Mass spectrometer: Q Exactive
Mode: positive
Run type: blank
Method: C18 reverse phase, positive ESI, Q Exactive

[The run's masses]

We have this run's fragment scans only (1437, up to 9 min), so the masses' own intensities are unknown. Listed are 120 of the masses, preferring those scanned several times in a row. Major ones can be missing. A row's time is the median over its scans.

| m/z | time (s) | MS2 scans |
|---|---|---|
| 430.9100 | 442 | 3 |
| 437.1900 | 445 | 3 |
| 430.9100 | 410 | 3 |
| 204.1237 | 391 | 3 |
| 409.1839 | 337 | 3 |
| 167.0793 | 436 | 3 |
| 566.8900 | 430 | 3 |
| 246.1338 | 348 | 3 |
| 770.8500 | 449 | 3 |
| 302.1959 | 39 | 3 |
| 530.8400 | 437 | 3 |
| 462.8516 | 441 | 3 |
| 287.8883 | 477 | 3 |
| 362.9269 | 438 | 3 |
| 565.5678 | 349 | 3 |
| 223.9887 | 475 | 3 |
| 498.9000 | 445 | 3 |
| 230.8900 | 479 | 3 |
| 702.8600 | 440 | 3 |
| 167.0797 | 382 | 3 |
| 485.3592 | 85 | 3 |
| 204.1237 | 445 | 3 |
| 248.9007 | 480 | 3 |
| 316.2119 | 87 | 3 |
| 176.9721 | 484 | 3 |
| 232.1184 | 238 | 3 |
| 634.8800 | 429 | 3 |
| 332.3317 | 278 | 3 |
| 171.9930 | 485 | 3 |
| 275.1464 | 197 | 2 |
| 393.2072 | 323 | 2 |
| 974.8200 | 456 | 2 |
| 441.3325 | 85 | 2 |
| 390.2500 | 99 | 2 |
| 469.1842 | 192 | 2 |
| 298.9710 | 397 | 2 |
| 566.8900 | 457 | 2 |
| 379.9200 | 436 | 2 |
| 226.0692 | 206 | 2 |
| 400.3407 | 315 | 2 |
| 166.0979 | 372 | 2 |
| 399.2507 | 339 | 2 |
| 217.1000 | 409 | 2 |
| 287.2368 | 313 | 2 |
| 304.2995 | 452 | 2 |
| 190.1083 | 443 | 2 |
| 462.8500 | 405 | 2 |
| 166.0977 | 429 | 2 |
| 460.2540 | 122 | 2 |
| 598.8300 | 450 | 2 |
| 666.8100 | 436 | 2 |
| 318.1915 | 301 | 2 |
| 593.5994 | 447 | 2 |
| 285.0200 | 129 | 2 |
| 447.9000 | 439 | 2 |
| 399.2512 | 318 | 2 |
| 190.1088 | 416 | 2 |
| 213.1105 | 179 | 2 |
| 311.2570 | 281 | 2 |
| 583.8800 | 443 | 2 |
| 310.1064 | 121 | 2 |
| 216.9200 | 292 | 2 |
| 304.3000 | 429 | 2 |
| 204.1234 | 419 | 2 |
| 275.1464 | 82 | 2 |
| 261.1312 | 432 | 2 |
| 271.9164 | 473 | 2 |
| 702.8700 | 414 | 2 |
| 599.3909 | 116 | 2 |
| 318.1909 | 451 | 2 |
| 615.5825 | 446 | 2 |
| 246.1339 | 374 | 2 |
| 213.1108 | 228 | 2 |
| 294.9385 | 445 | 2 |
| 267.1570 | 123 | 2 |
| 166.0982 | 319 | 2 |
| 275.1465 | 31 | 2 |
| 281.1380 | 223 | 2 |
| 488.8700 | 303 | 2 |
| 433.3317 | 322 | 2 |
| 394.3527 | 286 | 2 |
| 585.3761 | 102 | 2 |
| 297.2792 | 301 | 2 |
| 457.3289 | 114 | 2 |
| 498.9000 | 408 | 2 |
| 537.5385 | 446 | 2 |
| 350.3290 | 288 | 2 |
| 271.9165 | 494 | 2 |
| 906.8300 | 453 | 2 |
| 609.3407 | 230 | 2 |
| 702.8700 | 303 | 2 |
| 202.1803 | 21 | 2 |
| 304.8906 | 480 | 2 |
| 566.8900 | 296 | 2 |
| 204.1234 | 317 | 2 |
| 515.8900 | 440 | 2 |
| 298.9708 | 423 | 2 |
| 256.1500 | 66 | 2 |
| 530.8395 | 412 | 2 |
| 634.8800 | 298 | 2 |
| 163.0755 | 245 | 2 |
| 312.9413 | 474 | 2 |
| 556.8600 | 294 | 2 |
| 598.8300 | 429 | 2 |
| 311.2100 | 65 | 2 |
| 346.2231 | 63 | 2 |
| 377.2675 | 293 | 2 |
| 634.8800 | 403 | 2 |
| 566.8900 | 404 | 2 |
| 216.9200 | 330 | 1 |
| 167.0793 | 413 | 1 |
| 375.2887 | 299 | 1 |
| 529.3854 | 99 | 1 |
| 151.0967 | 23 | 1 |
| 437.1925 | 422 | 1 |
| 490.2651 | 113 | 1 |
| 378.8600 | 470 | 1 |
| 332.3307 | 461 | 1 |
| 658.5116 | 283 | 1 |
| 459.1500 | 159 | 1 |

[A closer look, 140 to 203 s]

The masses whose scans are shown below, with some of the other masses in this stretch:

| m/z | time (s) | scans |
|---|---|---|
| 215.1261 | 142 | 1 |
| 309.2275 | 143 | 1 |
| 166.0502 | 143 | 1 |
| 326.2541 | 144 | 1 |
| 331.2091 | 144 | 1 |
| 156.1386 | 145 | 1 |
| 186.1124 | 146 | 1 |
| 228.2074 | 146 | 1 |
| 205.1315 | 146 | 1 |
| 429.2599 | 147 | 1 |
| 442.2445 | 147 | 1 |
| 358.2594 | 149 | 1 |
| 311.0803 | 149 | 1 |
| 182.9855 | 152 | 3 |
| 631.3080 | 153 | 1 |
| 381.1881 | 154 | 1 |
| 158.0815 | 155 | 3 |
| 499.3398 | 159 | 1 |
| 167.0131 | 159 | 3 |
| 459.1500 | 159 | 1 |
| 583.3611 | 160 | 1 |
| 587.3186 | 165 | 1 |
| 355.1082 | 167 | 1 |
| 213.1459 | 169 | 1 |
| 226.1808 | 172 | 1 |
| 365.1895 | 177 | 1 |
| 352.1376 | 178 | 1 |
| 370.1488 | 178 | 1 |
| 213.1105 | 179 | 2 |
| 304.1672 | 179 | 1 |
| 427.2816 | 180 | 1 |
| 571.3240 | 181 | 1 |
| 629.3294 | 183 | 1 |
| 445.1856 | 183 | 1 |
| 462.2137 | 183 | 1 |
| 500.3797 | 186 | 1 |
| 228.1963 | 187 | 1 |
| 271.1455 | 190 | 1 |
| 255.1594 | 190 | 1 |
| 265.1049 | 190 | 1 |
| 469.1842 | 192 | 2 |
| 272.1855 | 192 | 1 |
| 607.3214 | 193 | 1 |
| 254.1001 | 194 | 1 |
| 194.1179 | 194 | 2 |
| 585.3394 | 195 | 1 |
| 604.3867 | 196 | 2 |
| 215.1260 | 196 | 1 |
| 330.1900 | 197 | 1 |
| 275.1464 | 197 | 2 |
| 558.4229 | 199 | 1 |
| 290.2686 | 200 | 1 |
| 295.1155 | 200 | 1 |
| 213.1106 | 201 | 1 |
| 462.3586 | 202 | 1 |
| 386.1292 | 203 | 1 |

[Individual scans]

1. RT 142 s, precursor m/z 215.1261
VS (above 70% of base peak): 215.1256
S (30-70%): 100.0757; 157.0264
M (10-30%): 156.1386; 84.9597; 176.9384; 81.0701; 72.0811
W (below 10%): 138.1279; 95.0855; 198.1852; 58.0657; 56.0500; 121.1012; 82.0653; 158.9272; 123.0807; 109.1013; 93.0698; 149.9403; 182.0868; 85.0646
Fragments with one fitting formula: 138.1279 C9H16N+, 123.0807 C8H11O+, 121.1012 C9H13+, 109.1013 C8H13+, 95.0855 C7H11+, 93.0698 C7H9+, 82.0653 C5H8N+, 81.0701 C6H9+, 72.0811 C4H10N+, 58.0657 C3H8N+, 56.0500 C3H6N+. Formula: undetermined. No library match.

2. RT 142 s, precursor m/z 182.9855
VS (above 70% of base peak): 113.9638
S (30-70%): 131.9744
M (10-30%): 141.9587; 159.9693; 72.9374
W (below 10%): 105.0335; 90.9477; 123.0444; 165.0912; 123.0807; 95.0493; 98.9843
Likely inorganic or metal-containing ion.

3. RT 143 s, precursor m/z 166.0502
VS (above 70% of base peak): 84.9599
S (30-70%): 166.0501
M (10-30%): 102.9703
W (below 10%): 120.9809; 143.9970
Probably not a sample metabolite as such: calcium adduct ion, CaC2H12N3O3+.

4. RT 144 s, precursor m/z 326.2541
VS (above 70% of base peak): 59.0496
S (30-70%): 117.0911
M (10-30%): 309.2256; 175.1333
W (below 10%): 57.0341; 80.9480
[M+NH4]+ of C15H32O6, probably PPG (5), CC(O)COC(C)COC(C)COC(C)COC(C)CO. Likely class: Organooxygen compounds.
Peak formulas, by exact mass: 57.0341: C3H5O+; 59.0496: C3H7O+; 117.0911: C6H13O2+; 175.1333: C9H19O3+
Ranked candidates for C15H32O6 [M+NH4]+: PPG (5), CC(O)COC(C)COC(C)COC(C)COC(C)CO 0.71; OCCCOCCCOCCCOCCCOCCCO 0.09; CC(O)COCC(C)OC(C)COCC(C)OC(C)CO 0.03; something else 0.17

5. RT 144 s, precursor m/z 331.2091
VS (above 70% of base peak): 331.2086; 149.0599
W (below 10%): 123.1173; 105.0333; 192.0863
Appears at about the same time as scan 4, and together they fit one molecule, C15H32O6, as [M+NH4]+ there and [M+Na]+ here. The ion is then C15H32NaO6+.

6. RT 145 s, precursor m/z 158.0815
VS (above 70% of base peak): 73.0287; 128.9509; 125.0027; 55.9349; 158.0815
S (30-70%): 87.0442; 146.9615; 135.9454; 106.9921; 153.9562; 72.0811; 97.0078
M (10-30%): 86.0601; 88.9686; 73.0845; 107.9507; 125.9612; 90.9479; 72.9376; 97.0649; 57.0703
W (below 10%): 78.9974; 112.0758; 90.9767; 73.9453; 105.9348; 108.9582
Tentative composition C7H12NO3+. Some main peaks are unassigned, so the spectrum may be mixed.

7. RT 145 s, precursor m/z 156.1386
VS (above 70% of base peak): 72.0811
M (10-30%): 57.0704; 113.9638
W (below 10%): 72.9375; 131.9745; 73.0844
Ion C9H18NO+, likely [M+H]+ of C9H17NO; structure open.
Peak formulas, by exact mass: 57.0704: C4H9+ (loss of C5H9NO); 72.0811: C4H10N+ (loss of C5H8O)

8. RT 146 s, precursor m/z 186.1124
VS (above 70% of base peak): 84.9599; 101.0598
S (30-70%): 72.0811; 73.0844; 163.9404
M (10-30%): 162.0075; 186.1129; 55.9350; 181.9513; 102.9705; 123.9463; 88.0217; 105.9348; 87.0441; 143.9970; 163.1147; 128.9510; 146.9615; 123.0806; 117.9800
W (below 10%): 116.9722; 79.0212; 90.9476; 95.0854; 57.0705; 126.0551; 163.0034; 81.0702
Tentative composition C9H16NO3+. The call may need more than this one scan. Some main peaks are unassigned, so the spectrum may be mixed.

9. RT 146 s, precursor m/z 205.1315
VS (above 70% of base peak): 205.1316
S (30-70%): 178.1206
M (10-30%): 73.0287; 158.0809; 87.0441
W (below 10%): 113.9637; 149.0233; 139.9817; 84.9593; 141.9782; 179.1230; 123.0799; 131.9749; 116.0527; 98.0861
Tentative composition C10H18N2NaO+. This scan alone may not settle the call.
Peak formulas, by exact mass: 123.0799: C8H11O+ (loss of C2H7N2Na); 178.1206: C9H17NNaO+ (loss of HCN); 205.1316: C10H18N2NaO+ (precursor)

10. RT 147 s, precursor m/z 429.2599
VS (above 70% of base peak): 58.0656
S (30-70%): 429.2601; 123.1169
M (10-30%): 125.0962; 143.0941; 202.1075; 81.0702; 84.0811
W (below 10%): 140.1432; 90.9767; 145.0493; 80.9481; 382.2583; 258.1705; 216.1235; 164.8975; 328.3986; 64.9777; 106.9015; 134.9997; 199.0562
Ion C21H37N2O7+, likely [M+H]+ of C21H36N2O7; structure open.
Peak formulas, by exact mass: 58.0656: C3H8N+; 81.0702: C6H9+; 84.0811: C5H10N+; 123.1169: C9H15+; 125.0962: C8H13O+; 140.1432: C9H18N+; 145.0493: C6H9O4+; 199.0562: C4H11N2O7+; 202.1075: C9H16NO4+; 216.1235: C10H18NO4+; 258.1705: C13H24NO4+; 429.2601: C21H37N2O7+ (precursor)

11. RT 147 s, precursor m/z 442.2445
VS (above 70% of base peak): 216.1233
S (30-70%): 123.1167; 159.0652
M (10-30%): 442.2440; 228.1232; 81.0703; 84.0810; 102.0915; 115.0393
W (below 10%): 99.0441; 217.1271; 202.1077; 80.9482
Tentative formulas, best first: C22H36NO8+, score 0.64. If C22H36NO8+: peaks explained: 228.1232 C11H18NO4+, 216.1233 C10H18NO4+, 202.1077 C9H16NO4+, 159.0652 C7H11O4+, 123.1167 C9H15+, 115.0393 C5H7O3+, 99.0441 C5H7O2+, 81.0703 C6H9+. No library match.

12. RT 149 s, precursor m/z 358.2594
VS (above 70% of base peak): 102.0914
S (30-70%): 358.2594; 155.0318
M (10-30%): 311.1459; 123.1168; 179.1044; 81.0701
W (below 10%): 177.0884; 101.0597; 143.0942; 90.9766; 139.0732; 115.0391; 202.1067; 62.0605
Tentative composition C19H36NO5+. This scan alone may not settle the call.
Peak formulas, by exact mass: 62.0605: C2H8NO+; 81.0701: C6H9+; 101.0597: C5H9O2+; 102.0914: C5H12NO+; 115.0391: C5H7O3+; 123.1168: C9H15+; 202.1067: C9H16NO4+; 358.2594: C19H36NO5+ (precursor)

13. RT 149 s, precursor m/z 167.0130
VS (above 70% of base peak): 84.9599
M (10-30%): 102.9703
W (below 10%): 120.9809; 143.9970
Probably not a sample metabolite as such: calcium adduct ion, CaC5H7N2O2+.

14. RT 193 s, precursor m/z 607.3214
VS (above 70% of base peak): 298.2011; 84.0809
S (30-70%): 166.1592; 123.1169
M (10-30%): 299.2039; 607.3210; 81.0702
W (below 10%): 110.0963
Fragments with one fitting formula: 166.1592 C11H20N+, 123.1169 C9H15+, 110.0963 C7H12N+, 84.0809 C5H10N+, 81.0702 C6H9+. Commonly read as 84.0809 (lysine or pipecolate immonium), though other structures fit. Formula: undetermined. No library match.

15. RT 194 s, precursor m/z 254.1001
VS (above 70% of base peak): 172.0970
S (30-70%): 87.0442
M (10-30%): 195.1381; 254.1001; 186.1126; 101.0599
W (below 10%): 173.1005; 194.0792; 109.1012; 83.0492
Tentatively 2-[acetyl(2-acetyloxyethyl)amino]ethyl acetate, CC(=O)OCCN(CCOC(C)=O)C(C)=O (C10H17NO5, [M+Na]+). Likely class: Carboxylic acids and derivatives.
Peak formulas, by exact mass: 83.0492: C5H7O+; 87.0442: C4H7O2+; 101.0599: C5H9O2+; 109.1012: C8H13+; 172.0970: C8H14NO3+ (loss of C2H3NaO2); 186.1126: C9H16NO3+ (loss of CHNaO2); 194.0792: C8H13NNaO3+ (loss of C2H4O2); 254.1001: C10H17NNaO5+ (precursor)
Ranked candidates for C10H17NO5 [M+Na]+: 2-[acetyl(2-acetyloxyethyl)amino]ethyl acetate, CC(=O)OCCN(CCOC(C)=O)C(C)=O 0.63; something else 0.37

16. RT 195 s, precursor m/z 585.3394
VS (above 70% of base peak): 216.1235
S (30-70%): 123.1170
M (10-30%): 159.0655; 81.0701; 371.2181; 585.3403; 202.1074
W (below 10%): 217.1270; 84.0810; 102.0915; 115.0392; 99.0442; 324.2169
Tentative composition C29H49N2O10+.
Peak formulas, by exact mass: 81.0701: C6H9+; 84.0810: C5H10N+; 99.0442: C5H7O2+; 102.0915: C5H12NO+; 115.0392: C5H7O3+; 123.1170: C9H15+; 159.0655: C7H11O4+; 202.1074: C9H16NO4+; 216.1235: C10H18NO4+; 324.2169: C18H30NO4+; 371.2181: C18H31N2O6+; 585.3403: C29H49N2O10+ (precursor)

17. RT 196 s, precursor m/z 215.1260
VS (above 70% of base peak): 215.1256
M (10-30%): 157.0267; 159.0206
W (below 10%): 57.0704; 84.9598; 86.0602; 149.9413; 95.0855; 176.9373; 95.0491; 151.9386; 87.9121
Fragments with one fitting formula: 95.0855 C7H11+, 57.0704 C4H9+. Formula: undetermined. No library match.

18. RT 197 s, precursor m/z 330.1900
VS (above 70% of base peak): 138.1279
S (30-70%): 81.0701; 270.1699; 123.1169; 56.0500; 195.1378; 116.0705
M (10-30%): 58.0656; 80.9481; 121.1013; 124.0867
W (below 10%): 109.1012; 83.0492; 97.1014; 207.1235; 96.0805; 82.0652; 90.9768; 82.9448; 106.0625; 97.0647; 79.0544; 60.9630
Ion C16H28NO6+, likely [M+H]+ of C16H27NO6; structure open.
Peak formulas, by exact mass: 56.0500: C3H6N+; 58.0656: C3H8N+; 79.0544: C6H7+; 81.0701: C6H9+; 82.0652: C5H8N+; 83.0492: C5H7O+; 96.0805: C6H10N+; 97.0647: C6H9O+; 97.1014: C7H13+; 109.1012: C8H13+; 116.0705: C5H10NO2+; 121.1013: C9H13+; 123.1169: C9H15+; 138.1279: C9H16N+; 195.1378: C12H19O2+; 207.1235: C9H19O5+; 270.1699: C14H24NO4+ (loss of C2H4O2)

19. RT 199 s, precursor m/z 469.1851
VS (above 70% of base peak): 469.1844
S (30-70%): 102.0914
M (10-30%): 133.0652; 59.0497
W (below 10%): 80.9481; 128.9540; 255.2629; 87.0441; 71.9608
Tentative composition C24H30NaO8+. Another ion of the same compound would help confirm this.

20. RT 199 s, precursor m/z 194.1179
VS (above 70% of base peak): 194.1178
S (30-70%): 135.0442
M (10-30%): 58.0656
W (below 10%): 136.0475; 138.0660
[M]+ of C11H16NO2; a weak lead is (4-carboxyphenyl)methyl-trimethylazanium, C[N+](C)(C)Cc1ccc(C(=O)O)cc1 or something close to it.
Peak formulas, by exact mass: 58.0656: C3H8N+; 135.0442: C8H7O2+ (loss of C3H9N); 194.1178: C11H16NO2+ (precursor)
Ranked candidates for C11H16NO2 [M]+: (4-carboxyphenyl)methyl-trimethylazanium, C[N+](C)(C)Cc1ccc(C(=O)O)cc1 0.40; (3-carboxyphenyl)methyl-trimethylazanium, C[N+](C)(C)Cc1cccc(C(=O)O)c1 0.06; something else 0.54

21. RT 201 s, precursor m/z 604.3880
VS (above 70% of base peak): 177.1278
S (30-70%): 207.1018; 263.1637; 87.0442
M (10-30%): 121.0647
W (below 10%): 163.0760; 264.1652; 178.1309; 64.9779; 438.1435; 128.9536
[M+NH4]+ of C34H50O8, probably Cc1cc(CCC(=O)OCCOCCOCCOC(=O)CCc2cc(C)c(O)c(C(C)(C)C)c2)cc(C(C)(C)C)c1O. Likely class: Benzene and substituted derivatives.
Peak formulas, by exact mass: 87.0442: C4H7O2+; 121.0647: C8H9O+; 163.0760: C10H11O2+; 177.1278: C12H17O+ (*Cc1cc(C)c(O)c(C(C)(C)C)c1); 207.1018: C12H15O3+; 263.1637: C16H23O3+ (*CCOC(=O)CCc1cc(C)c(O)c(C(C)(C)C)c1)
Ranked candidates for C34H50O8 [M+NH4]+: Cc1cc(CCC(=O)OCCOCCOCCOC(=O)CCc2cc(C)c(O)c(C(C)(C)C)c2)cc(C(C)(C)C)c1O 0.85; something else 0.15

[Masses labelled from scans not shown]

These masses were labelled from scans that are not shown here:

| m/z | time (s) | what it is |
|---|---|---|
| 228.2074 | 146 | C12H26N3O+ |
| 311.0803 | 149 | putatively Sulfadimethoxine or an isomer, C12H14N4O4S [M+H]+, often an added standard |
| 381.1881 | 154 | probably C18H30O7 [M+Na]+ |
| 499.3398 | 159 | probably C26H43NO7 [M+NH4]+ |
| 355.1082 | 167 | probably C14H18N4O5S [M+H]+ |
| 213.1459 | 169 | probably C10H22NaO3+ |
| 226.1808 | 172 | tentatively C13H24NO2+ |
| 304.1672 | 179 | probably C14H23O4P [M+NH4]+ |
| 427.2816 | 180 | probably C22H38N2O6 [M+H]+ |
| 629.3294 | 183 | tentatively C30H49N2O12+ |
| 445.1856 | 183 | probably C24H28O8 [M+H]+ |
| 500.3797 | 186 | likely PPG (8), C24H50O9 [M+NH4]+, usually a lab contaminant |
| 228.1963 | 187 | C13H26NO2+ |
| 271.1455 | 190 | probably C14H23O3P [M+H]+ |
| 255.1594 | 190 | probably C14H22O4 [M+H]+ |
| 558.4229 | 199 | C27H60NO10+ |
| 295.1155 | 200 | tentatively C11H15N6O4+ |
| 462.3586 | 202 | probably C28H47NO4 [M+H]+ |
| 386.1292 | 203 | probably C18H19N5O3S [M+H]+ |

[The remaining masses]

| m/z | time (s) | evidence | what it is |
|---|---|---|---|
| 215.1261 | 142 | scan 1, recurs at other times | no label (perhaps background, or a peak's tail) |
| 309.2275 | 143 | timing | probably [M+H]+ of the molecule that gives 326.2541 (likely PPG (5)), usually a lab contaminant |
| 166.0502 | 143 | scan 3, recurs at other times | probably a calcium adduct ion (perhaps background, or a peak's tail) |
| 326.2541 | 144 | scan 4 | likely PPG (5), C15H32O6 [M+NH4]+, usually a lab contaminant |
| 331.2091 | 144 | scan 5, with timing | probably [M+Na]+ of the molecule that gives 326.2541 (likely PPG (5)), usually a lab contaminant |
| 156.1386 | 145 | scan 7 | probably C9H17NO [M+H]+ |
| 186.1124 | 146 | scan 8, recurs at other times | tentatively C9H16NO3+ (the spectrum may be mixed) (perhaps background, or a peak's tail) |
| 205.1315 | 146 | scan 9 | tentatively C10H18N2NaO+ |
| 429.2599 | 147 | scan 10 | probably C21H36N2O7 [M+H]+ |
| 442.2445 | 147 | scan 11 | no label |
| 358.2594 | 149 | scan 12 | tentatively C19H36NO5+ |
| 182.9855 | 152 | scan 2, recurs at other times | probably an inorganic or metal-containing ion (perhaps background, or a peak's tail) |
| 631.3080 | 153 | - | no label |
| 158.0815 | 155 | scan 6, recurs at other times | tentatively C7H12NO3+ (the spectrum may be mixed) (perhaps background, or a peak's tail) |
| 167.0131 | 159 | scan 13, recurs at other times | probably a calcium adduct ion (perhaps background, or a peak's tail) |
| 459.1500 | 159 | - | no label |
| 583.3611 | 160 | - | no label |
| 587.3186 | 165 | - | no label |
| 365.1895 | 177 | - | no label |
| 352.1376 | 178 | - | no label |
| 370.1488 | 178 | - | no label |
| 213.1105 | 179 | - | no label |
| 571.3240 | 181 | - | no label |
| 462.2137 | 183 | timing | probably [M+NH4]+ of the molecule that gives 445.1856 (C24H28O8) |
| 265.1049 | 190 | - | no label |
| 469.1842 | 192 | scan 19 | tentatively C24H30NaO8+ |
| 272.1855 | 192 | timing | probably [M+NH4]+ of the molecule that gives 255.1594 (C14H22O4) |
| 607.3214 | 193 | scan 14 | no label |
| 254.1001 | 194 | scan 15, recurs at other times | tentatively 2-[acetyl(2-acetyloxyethyl)amino]ethyl acetate, C10H17NO5 [M+Na]+, usually a lab contaminant (perhaps background, or a peak's tail) |
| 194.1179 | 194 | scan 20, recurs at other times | tentatively (4-carboxyphenyl)methyl-trimethylazanium or an isomer, C11H16NO2 [M]+, usually a lab contaminant (perhaps background, or a peak's tail) |
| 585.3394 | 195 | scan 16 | tentatively C29H49N2O10+ |
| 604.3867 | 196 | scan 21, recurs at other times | likely Cc1cc(CCC(=O)OCCOCCOCCOC(=O)CCc2cc(C)c(O)c(C(C)(C)C)c2)cc(C(C)(C)C)c1O, C34H50O8 [M+NH4]+, usually a lab contaminant (perhaps background, or a peak's tail) |
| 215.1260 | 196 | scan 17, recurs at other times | no label (perhaps background, or a peak's tail) |
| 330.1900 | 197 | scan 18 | probably C16H27NO6 [M+H]+ |
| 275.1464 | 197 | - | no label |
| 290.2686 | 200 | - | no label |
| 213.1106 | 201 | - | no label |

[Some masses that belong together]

- At 144 s, 3 masses probably come from one molecule, likely PPG (5) (C15H32O6), usually a lab contaminant: 326.2541 [M+NH4]+, 309.2275 [M+H]+ and 331.2091 [M+Na]+.
- At 183 s, 2 masses probably come from one molecule, C24H28O8: 445.1856 [M+H]+ and 462.2137 [M+NH4]+.
- At 190 s, 2 masses probably come from one molecule, C14H22O4: 255.1594 [M+H]+ and 272.1855 [M+NH4]+.